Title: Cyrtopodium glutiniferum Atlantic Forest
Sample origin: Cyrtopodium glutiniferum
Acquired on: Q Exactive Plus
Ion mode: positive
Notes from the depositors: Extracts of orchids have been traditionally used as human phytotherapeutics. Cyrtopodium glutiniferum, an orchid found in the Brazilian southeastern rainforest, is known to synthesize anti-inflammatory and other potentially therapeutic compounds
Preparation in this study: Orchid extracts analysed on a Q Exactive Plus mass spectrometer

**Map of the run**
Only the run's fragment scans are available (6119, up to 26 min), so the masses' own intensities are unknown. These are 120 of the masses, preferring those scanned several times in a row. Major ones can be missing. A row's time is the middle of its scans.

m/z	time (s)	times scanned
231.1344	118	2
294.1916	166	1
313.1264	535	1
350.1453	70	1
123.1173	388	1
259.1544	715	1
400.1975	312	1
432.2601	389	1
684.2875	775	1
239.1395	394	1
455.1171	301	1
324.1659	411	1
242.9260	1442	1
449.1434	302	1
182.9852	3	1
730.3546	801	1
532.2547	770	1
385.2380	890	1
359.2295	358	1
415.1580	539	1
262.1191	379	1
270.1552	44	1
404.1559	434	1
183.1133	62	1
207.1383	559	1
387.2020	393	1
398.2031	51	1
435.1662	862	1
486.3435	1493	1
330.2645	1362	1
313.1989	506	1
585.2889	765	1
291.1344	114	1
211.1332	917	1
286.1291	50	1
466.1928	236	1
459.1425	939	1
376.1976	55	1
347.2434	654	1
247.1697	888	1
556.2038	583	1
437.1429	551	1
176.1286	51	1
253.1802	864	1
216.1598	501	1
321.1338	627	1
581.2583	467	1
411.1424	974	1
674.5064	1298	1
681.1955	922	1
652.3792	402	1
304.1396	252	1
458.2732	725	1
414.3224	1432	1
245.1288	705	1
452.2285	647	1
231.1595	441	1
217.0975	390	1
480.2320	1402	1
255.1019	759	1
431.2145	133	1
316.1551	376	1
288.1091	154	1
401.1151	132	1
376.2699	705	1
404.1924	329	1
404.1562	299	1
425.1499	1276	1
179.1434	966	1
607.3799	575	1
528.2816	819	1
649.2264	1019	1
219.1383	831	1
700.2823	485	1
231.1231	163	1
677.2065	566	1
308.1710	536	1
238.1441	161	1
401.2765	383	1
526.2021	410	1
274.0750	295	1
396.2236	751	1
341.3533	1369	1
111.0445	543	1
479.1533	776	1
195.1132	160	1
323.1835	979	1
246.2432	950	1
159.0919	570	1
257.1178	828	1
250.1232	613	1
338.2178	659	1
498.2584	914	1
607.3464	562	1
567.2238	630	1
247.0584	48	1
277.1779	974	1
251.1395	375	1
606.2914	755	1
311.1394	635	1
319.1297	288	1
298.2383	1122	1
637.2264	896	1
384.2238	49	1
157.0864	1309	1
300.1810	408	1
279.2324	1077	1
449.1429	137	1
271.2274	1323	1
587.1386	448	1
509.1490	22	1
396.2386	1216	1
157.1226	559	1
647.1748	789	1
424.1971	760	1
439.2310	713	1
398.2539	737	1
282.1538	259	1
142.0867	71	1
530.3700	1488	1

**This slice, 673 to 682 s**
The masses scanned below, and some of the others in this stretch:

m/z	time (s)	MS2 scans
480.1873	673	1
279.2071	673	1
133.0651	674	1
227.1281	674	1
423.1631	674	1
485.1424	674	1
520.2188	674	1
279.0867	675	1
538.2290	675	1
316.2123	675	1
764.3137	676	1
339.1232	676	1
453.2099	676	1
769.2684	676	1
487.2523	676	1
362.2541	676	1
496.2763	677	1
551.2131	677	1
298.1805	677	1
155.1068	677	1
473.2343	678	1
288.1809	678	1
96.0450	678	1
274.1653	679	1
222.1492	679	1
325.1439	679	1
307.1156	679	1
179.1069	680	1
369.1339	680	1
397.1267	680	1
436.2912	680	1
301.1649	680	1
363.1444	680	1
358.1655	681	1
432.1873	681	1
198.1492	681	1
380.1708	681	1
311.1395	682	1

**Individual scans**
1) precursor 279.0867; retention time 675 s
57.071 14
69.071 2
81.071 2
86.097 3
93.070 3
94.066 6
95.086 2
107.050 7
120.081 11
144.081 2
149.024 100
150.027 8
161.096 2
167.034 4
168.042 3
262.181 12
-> Low-mass fragments fit 149.024 C8H5O3+, 120.081 C8H10N+, 107.050 C7H7O+, 94.066 C6H8N+.

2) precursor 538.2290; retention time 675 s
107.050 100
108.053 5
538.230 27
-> Ion formula probably C26H36NO11+. This scan alone may not settle the call.
Fragment ions: 107.050: C7H7O+ | 538.230: C26H36NO11+ (precursor)

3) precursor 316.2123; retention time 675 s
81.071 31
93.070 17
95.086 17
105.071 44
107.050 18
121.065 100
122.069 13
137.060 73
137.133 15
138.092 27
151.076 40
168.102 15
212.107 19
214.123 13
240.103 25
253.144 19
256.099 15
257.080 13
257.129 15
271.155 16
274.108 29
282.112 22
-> Ion formula probably C16H30NO5+. The call may need more than this one scan.
Chance of each structure for C16H29NO5 [M+H]+: COC(=O)CCC(=O)OCCN1C(C)(C)CC(O)CC1(C)C (17%) | C=C(CC(=O)OC)OOCCN1C(C)(C)CC(O)CC1(C)C (3%) | other (80%)
Fragment ions: 81.071: C6H9+ | 93.070: C7H9+ | 95.086: C7H11+ | 105.071: C8H9+ | 107.050: C7H7O+ | 121.065: C8H9O+ | 137.060: C8H9O2+ | 137.133: C10H17+ | 138.092: C8H12NO+ | 151.076: C9H11O2+ | 168.102: C9H14NO2+ | 271.155: C14H23O5+

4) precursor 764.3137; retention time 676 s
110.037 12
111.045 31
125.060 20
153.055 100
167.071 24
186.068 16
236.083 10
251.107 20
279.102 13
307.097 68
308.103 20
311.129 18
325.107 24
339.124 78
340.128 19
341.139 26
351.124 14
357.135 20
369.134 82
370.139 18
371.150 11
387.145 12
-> [M+NH4]+ of C37H46O16; a weak lead is COc1cc(C(O)C(CO)Oc2c(OC)cc(C3Oc4c(OC)cc(C=CCO)cc4C3COC3OC(CO)C(O)C(O)C3O)cc2OC)ccc1O or something close to it.
Fragment ions: 110.037: C6H6O2+• | 111.045: C6H7O2+ | 125.060: C7H9O2+ | 153.055: C8H9O3+ | 167.071: C9H11O3+ | 186.068: C12H10O2+• | 251.107: C17H15O2+ | 311.129: C19H19O4+ | 339.124: C20H19O5+ | 351.124: C21H19O5+ | 357.135: C20H21O6+ | 369.134: C21H21O6+ | 387.145: C21H23O7+

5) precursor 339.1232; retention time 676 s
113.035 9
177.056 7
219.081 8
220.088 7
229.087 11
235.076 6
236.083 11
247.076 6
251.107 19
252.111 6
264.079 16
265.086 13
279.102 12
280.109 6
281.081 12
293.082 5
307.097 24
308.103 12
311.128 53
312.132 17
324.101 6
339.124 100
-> The ion is C20H19O5+. Possibly formed in the source.

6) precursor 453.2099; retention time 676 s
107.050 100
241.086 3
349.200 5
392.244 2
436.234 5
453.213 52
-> Low-mass fragments fit 107.050 C7H7O+.

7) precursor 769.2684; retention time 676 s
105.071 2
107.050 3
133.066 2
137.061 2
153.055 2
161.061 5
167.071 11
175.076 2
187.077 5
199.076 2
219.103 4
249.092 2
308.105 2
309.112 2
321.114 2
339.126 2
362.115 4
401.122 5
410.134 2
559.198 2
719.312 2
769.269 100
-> Comes out with scan 4, and together they fit one molecule, C37H46O16, as [M+NH4]+ there and [M+Na]+ here. So this ion is probably C37H46NaO16+.
Fragment ions: 105.071: C8H9+ | 107.050: C7H7O+ | 133.066: C9H9O+ | 137.061: C8H9O2+ | 153.055: C8H9O3+ | 161.061: C10H9O2+ | 167.071: C9H11O3+ | 175.076: C11H11O2+ | 187.077: C12H11O2+ | 199.076: C13H11O2+ | 219.103: C13H15O3+ | 249.092: C17H13O2+ | 309.112: C17H18NaO4+ | 321.114: C20H17O4+ | 362.115: C20H19NaO5+• | 401.122: C19H22NaO8+ | 559.198: C30H32NaO9+ | 769.269: C37H46NaO16+ (precursor)

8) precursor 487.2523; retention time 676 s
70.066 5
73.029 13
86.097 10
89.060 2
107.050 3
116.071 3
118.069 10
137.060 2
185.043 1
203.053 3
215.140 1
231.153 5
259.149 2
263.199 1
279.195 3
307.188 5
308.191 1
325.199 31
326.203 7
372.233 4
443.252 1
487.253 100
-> Precursor loses C6H10O5 to 325.199. Low-mass fragments fit 116.071 C5H10NO2+, 107.050 C7H7O+, 89.060 C4H9O2+, 86.097 C5H12N+, 73.029 C3H5O2+, 70.066 C4H8N+.

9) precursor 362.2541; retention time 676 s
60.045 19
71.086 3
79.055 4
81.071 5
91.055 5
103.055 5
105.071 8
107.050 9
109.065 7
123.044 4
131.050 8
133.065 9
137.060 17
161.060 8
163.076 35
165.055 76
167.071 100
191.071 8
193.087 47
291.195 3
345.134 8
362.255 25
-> Ion C18H36NO6+, likely [M+NH4]+ of C18H32O6; structure open. This scan alone may not settle the call.
Chance of each structure for C18H32O6 [M+NH4]+: delta14-10-PhytoF, CCC(O)C=CC1OC(C(O)CCCCCCCC(=O)O)CC1O (10%) | delta14-9-PhytoF, CCC(O)C=CC(O)C1CC(O)C(CCCCCCCC(=O)O)O1 (5%) | FA 18:2+4O, CCC(O)C1CC(O)C(C=CC(O)CCCCCCCC(=O)O)O1 (5%) | delta10-13-PhytoF, CCC1OC(C(O)C=CC(O)CCCCCCCC(=O)O)CC1O (4%) | other (76%)
Fragment ions: 81.071: C6H9+ | 91.055: C7H7+ | 103.055: C8H7+ | 105.071: C8H9+ | 107.050: C7H7O+ | 109.065: C7H9O+ | 131.050: C9H7O+ | 133.065: C9H9O+ | 137.060: C8H9O2+ | 161.060: C10H9O2+ | 163.076: C10H11O2+ | 165.055: C9H9O3+ | 167.071: C9H11O3+ | 191.071: C11H11O3+ | 193.087: C11H13O3+ | 362.255: C18H36NO6+ (precursor)

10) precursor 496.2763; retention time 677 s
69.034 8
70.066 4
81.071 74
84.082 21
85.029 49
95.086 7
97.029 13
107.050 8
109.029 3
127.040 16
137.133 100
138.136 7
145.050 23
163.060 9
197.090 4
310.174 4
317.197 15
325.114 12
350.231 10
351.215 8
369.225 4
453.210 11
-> The ion is C22H42NO11+.
Fragment ions: 69.034: C4H5O+ | 81.071: C6H9+ | 85.029: C4H5O2+ | 95.086: C7H11+ | 97.029: C5H5O2+ | 107.050: C7H7O+ | 127.040: C6H7O3+ | 137.133: C10H17+ | 145.050: C6H9O4+ | 163.060: C6H11O5+ | 317.197: C16H29O6+ | 325.114: C12H21O10+

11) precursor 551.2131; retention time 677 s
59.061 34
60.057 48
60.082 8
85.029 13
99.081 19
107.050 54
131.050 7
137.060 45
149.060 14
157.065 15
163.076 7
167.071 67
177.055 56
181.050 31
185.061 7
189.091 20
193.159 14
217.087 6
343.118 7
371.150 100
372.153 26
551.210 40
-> Ion C27H35O12+, likely [M+H]+ of C27H34O12; structure open.
Chance of each structure for C27H34O12 [M+H]+: COc1cc(CC2COC(=O)C2Cc2cc(OC)c(O)c(OC)c2)ccc1OC1OC(CO)C(O)C(O)C1O (in silico) (6%) | COc1cc(CC2COC(=O)C2Cc2cc(OC)c(OC3OC(CO)C(O)C(O)C3O)c(OC)c2)ccc1O (in silico) (4%) | other (90%)
Fragment ions: 85.029: C4H5O2+ | 99.081: C6H11O+ | 107.050: C7H7O+ | 131.050: C9H7O+ | 137.060: C8H9O2+ | 149.060: C9H9O2+ | 157.065: C11H9O+ | 163.076: C10H11O2+ | 167.071: C9H11O3+ | 177.055: C10H9O3+ | 181.050: C9H9O4+ | 185.061: C12H9O2+ | 189.091: C12H13O2+ | 193.159: C13H21O+ | 217.087: C13H13O3+ | 551.210: C27H35O12+ (precursor)

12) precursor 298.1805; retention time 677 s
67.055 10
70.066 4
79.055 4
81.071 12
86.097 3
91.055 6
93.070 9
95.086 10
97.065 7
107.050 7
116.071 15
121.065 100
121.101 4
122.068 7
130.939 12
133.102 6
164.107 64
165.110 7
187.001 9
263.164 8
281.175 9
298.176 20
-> Formula candidates: C19H24NO2+ 0.74. The first would be C19H23NO2 as [M+H]+. Under C19H24NO2+: fragment formulas: 164.107 C10H14NO+, 133.102 C10H13+, 121.065 C8H9O+, 116.071 C5H10NO2+, 107.050 C7H7O+, 97.065 C6H9O+, 95.086 C7H11+, 93.070 C7H9+, 91.055 C7H7+, 81.071 C6H9+, 67.055 C5H7+.

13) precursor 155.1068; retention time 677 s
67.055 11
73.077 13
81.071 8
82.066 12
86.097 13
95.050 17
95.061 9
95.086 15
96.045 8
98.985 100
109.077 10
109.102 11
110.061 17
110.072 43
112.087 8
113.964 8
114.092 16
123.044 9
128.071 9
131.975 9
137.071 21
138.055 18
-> Precursor loses CH2O2 to 109.102, C2H4O2 to 95.086. Low-mass fragments fit 114.092 C6H12NO+, 112.087 C5H10N3+, 110.072 C5H8N3+, 110.061 C6H8NO+, 109.102 C8H13+, 109.077 C6H9N2+, 96.045 C5H6NO+, 95.086 C7H11+, 95.061 C5H7N2+, 95.050 C6H7O+, 86.097 C5H12N+, 82.066 C5H8N+, 81.071 C6H9+, 67.055 C5H7+.

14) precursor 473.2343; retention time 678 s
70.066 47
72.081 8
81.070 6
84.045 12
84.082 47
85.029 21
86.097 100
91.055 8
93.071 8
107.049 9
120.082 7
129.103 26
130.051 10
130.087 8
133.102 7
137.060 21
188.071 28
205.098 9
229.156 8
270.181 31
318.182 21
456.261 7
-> Low-mass fragments fit 133.102 C10H13+, 130.087 C6H12NO2+, 130.051 C5H8NO3+, 129.103 C6H13N2O+, 120.082 C8H10N+, 107.049 C7H7O+, 93.071 C7H9+, 91.055 C7H7+, 86.097 C5H12N+, 85.029 C4H5O2+, 84.082 C5H10N+, 84.045 C4H6NO+, 81.070 C6H9+, 72.081 C4H10N+, 70.066 C4H8N+.

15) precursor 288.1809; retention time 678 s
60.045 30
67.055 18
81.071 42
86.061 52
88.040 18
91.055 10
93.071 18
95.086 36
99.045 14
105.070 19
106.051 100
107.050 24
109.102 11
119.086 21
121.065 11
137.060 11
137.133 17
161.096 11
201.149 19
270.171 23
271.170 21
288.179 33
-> Ion C14H26NO5+, likely [M+H]+ of C14H25NO5; structure open.
Fragment ions: 60.045: C2H6NO+ | 67.055: C5H7+ | 81.071: C6H9+ | 86.061: C4H8NO+ | 88.040: C3H6NO2+ | 91.055: C7H7+ | 93.071: C7H9+ | 95.086: C7H11+ | 99.045: C5H7O2+ | 105.070: C8H9+ | 106.051: C3H8NO3+ | 107.050: C7H7O+ | 109.102: C8H13+ | 119.086: C9H11+ | 121.065: C8H9O+ | 137.060: C8H9O2+ | 137.133: C10H17+ | 161.096: C11H13O+ | 201.149: C11H21O3+ | 270.171: C14H24NO4+

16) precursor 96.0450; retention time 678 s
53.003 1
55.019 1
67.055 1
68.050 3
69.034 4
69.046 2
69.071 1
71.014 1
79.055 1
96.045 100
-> Precursor loses HCN to 69.034, CO to 68.050. Low-mass fragments fit 69.034 C4H5O+, 68.050 C4H6N+, 55.019 C3H3O+.

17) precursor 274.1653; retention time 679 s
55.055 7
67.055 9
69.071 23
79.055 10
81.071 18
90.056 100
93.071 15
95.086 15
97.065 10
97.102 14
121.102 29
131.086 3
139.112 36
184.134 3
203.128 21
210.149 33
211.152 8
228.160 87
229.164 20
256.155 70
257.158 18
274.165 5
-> Ion C13H24NO5+, likely [M+H]+ of C13H23NO5; structure open.
Chance of each structure for C13H23NO5 [M+H]+: 10-(1-carboxyethylamino)-10-oxodecanoic acid, CC(NC(=O)CCCCCCCCC(=O)O)C(=O)O (in silico) (21%) | other (79%)
Fragment ions: 55.055: C4H7+ | 67.055: C5H7+ | 69.071: C5H9+ | 79.055: C6H7+ | 81.071: C6H9+ | 90.056: C3H8NO2+ | 93.071: C7H9+ | 95.086: C7H11+ | 97.065: C6H9O+ | 97.102: C7H13+ | 121.102: C9H13+ | 139.112: C9H15O+ | 203.128: C10H19O4+ | 210.149: C12H20NO2+ | 228.160: C12H22NO3+ | 256.155: C13H22NO4+ | 274.165: C13H24NO5+ (precursor)

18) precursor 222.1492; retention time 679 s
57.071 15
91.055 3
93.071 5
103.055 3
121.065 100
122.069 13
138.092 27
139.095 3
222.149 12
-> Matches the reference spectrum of C5:0 Tyramine. Formula C13H19NO2, ion [M+H]+, structure CCCCC(=O)NCCc1ccc(O)cc1.
Fragment ions: 57.071: C4H9+ from *CCCC | 91.055: C7H7+ benzyl/tropylium | 93.071: C7H9+ | 103.055: C8H7+ | 121.065: C8H9O+ from *CCc1ccc(O)cc1 | 138.092: C8H12NO+ from *NCCc1ccc(O)cc1 | 222.149: C13H20NO2+ (precursor)

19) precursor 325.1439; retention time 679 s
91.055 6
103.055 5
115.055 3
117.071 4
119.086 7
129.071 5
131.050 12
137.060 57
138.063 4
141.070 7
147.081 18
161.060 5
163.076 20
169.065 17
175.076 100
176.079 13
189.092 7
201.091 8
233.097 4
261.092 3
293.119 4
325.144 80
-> The ion is C20H21O4+.
Chance of each structure for C20H22O5 [M+H-H2O]+: COc1cc(C=CCOCC=Cc2ccc(O)c(OC)c2)ccc1O (10%) | COc1cc(C2CCc3cc(C=CCO)cc(OC)c3O2)ccc1O (5%) | other (85%)
Fragment ions: 91.055: C7H7+ | 103.055: C8H7+ | 117.071: C9H9+ | 119.086: C9H11+ | 129.071: C10H9+ | 131.050: C9H7O+ | 137.060: C8H9O2+ | 141.070: C11H9+ | 147.081: C10H11O+ | 161.060: C10H9O2+ | 163.076: C10H11O2+ | 169.065: C12H9O+ | 175.076: C11H11O2+ | 189.092: C12H13O2+ | 201.091: C13H13O2+ | 325.144: C20H21O4+ (precursor)

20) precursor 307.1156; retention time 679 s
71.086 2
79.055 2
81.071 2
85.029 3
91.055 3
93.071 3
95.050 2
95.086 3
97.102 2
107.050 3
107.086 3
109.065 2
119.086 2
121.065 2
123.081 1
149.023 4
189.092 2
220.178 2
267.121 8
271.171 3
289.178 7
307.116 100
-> Ion C14H20NaO6+, likely [M+Na]+ of C14H20O6; structure open.
Fragment ions: 71.086: C5H11+ | 79.055: C6H7+ | 81.071: C6H9+ | 85.029: C4H5O2+ | 91.055: C7H7+ | 93.071: C7H9+ | 95.050: C6H7O+ | 95.086: C7H11+ | 97.102: C7H13+ | 107.050: C7H7O+ | 107.086: C8H11+ | 109.065: C7H9O+ | 119.086: C9H11+ | 121.065: C8H9O+ | 123.081: C8H11O+ | 149.023: C8H5O3+ | 189.092: C12H13O2+ | 307.116: C14H20NaO6+ (precursor)

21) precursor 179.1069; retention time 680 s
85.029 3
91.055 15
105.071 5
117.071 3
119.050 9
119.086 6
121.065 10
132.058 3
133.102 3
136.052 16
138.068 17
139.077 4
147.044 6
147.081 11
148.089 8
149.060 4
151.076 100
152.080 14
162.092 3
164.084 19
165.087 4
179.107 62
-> Ion C11H15O2+, likely [M+H]+ of C11H14O2; structure open.
Chance of each structure for C11H14O2 [M+H]+: Methyl isoeugenol, CC=Cc1ccc(OC)c(OC)c1 (38%) | other (62%)
Fragment ions: 91.055: C7H7+ | 105.071: C8H9+ | 119.050: C8H7O+ | 119.086: C9H11+ | 121.065: C8H9O+ | 136.052: C8H8O2+• | 138.068: C8H10O2+• | 147.081: C10H11O+ | 149.060: C9H9O2+ | 151.076: C9H11O2+ | 164.084: C10H12O2+• | 179.107: C11H15O2+ (precursor)

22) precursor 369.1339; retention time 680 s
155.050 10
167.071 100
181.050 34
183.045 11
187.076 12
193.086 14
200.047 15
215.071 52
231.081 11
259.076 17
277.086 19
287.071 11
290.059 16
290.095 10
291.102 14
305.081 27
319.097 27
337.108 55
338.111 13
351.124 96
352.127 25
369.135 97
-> The ion is C21H21O6+.
Fragment ions: 155.050: C11H7O+ | 167.071: C9H11O3+ | 181.050: C9H9O4+ | 183.045: C12H7O2+ | 187.076: C12H11O2+ | 193.086: C11H13O3+ | 200.047: C12H8O3+• | 215.071: C13H11O3+ | 231.081: C17H11O+ | 259.076: C18H11O2+ | 290.059: C18H10O4+• | 319.097: C20H15O4+ | 337.108: C20H17O5+ | 351.124: C21H19O5+ | 369.135: C21H21O6+ (precursor)

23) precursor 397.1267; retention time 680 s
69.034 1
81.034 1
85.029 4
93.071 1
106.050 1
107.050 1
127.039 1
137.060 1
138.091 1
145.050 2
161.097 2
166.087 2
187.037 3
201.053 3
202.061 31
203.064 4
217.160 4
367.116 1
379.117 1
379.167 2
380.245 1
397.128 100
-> Ion C20H22NaO7+, likely [M+Na]+ of C20H22O7; structure open.
Chance of each structure for C20H22O7 [M+Na]+: COc1cc(C(=O)C(CO)Oc2ccc(C=CCO)cc2OC)ccc1O (in silico) (18%) | COc1cc(C2Oc3cc(C=CCO)cc(OC)c3OC2CO)ccc1O (4%) | other (78%)
Fragment ions: 85.029: C4H5O2+ | 107.050: C7H7O+ | 127.039: C6H7O3+ | 145.050: C6H9O4+ | 161.097: C11H13O+ | 187.037: C9H8NaO3+ | 201.053: C10H10NaO3+ | 202.061: C10H11NaO3+• | 367.116: C19H20NaO6+ | 397.128: C20H22NaO7+ (precursor)

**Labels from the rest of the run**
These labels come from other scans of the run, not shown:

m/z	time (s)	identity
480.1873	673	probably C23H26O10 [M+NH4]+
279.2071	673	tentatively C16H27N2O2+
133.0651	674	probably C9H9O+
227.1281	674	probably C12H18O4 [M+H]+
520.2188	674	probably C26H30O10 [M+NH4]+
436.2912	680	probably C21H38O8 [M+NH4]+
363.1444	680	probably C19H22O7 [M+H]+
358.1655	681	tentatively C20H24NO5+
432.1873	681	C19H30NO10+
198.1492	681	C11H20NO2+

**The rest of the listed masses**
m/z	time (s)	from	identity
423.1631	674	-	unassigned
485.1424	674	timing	probably [M+Na]+ of the molecule that gives 480.1873 (C23H26O10)
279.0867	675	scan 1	unassigned
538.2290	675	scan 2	tentatively C26H36NO11+
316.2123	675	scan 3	tentatively C16H30NO5+
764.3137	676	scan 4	tentatively COc1cc(C(O)C(CO)Oc2c(OC)cc(C3Oc4c(OC)cc(C=CCO)cc4C3COC3OC(CO)C(O)C(O)C3O)cc2OC)ccc1O or an isomer, C37H46O16 [M+NH4]+
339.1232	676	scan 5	probably C20H19O5+
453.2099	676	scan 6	unassigned
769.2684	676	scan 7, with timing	probably [M+Na]+ of the molecule that gives 764.3137 (C37H46O16)
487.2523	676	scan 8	unassigned
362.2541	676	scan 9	probably C18H32O6 [M+NH4]+
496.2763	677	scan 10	C22H42NO11+
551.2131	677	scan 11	probably C27H34O12 [M+H]+
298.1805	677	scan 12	unassigned
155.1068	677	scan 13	unassigned
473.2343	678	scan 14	unassigned
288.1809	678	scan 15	probably C14H25NO5 [M+H]+
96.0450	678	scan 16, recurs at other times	unassigned (perhaps background, or a peak's tail)
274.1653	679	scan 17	probably C13H23NO5 [M+H]+
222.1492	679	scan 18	putatively C5:0 Tyramine, C13H19NO2 [M+H]+
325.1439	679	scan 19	C20H21O4+
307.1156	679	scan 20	probably C14H20O6 [M+Na]+
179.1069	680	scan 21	probably C11H14O2 [M+H]+
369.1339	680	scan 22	C21H21O6+
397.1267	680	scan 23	probably C20H22O7 [M+Na]+
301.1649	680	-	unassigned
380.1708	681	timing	probably [M+NH4]+ of the molecule that gives 363.1444 (C19H22O7)
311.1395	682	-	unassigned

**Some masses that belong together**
- At 673 s, 2 masses probably come from one molecule, C23H26O10: 480.1873 [M+NH4]+ and 485.1424 [M+Na]+.
- At 676 s, 2 masses probably come from one molecule, tentatively COc1cc(C(O)C(CO)Oc2c(OC)cc(C3Oc4c(OC)cc(C=CCO)cc4C3COC3OC(CO)C(O)C(O)C3O)cc2OC)ccc1O or an isomer (C37H46O16): 764.3137 [M+NH4]+ and 769.2684 [M+Na]+.
- At 680 s, 2 masses probably come from one molecule, C19H22O7: 363.1444 [M+H]+ and 380.1708 [M+NH4]+.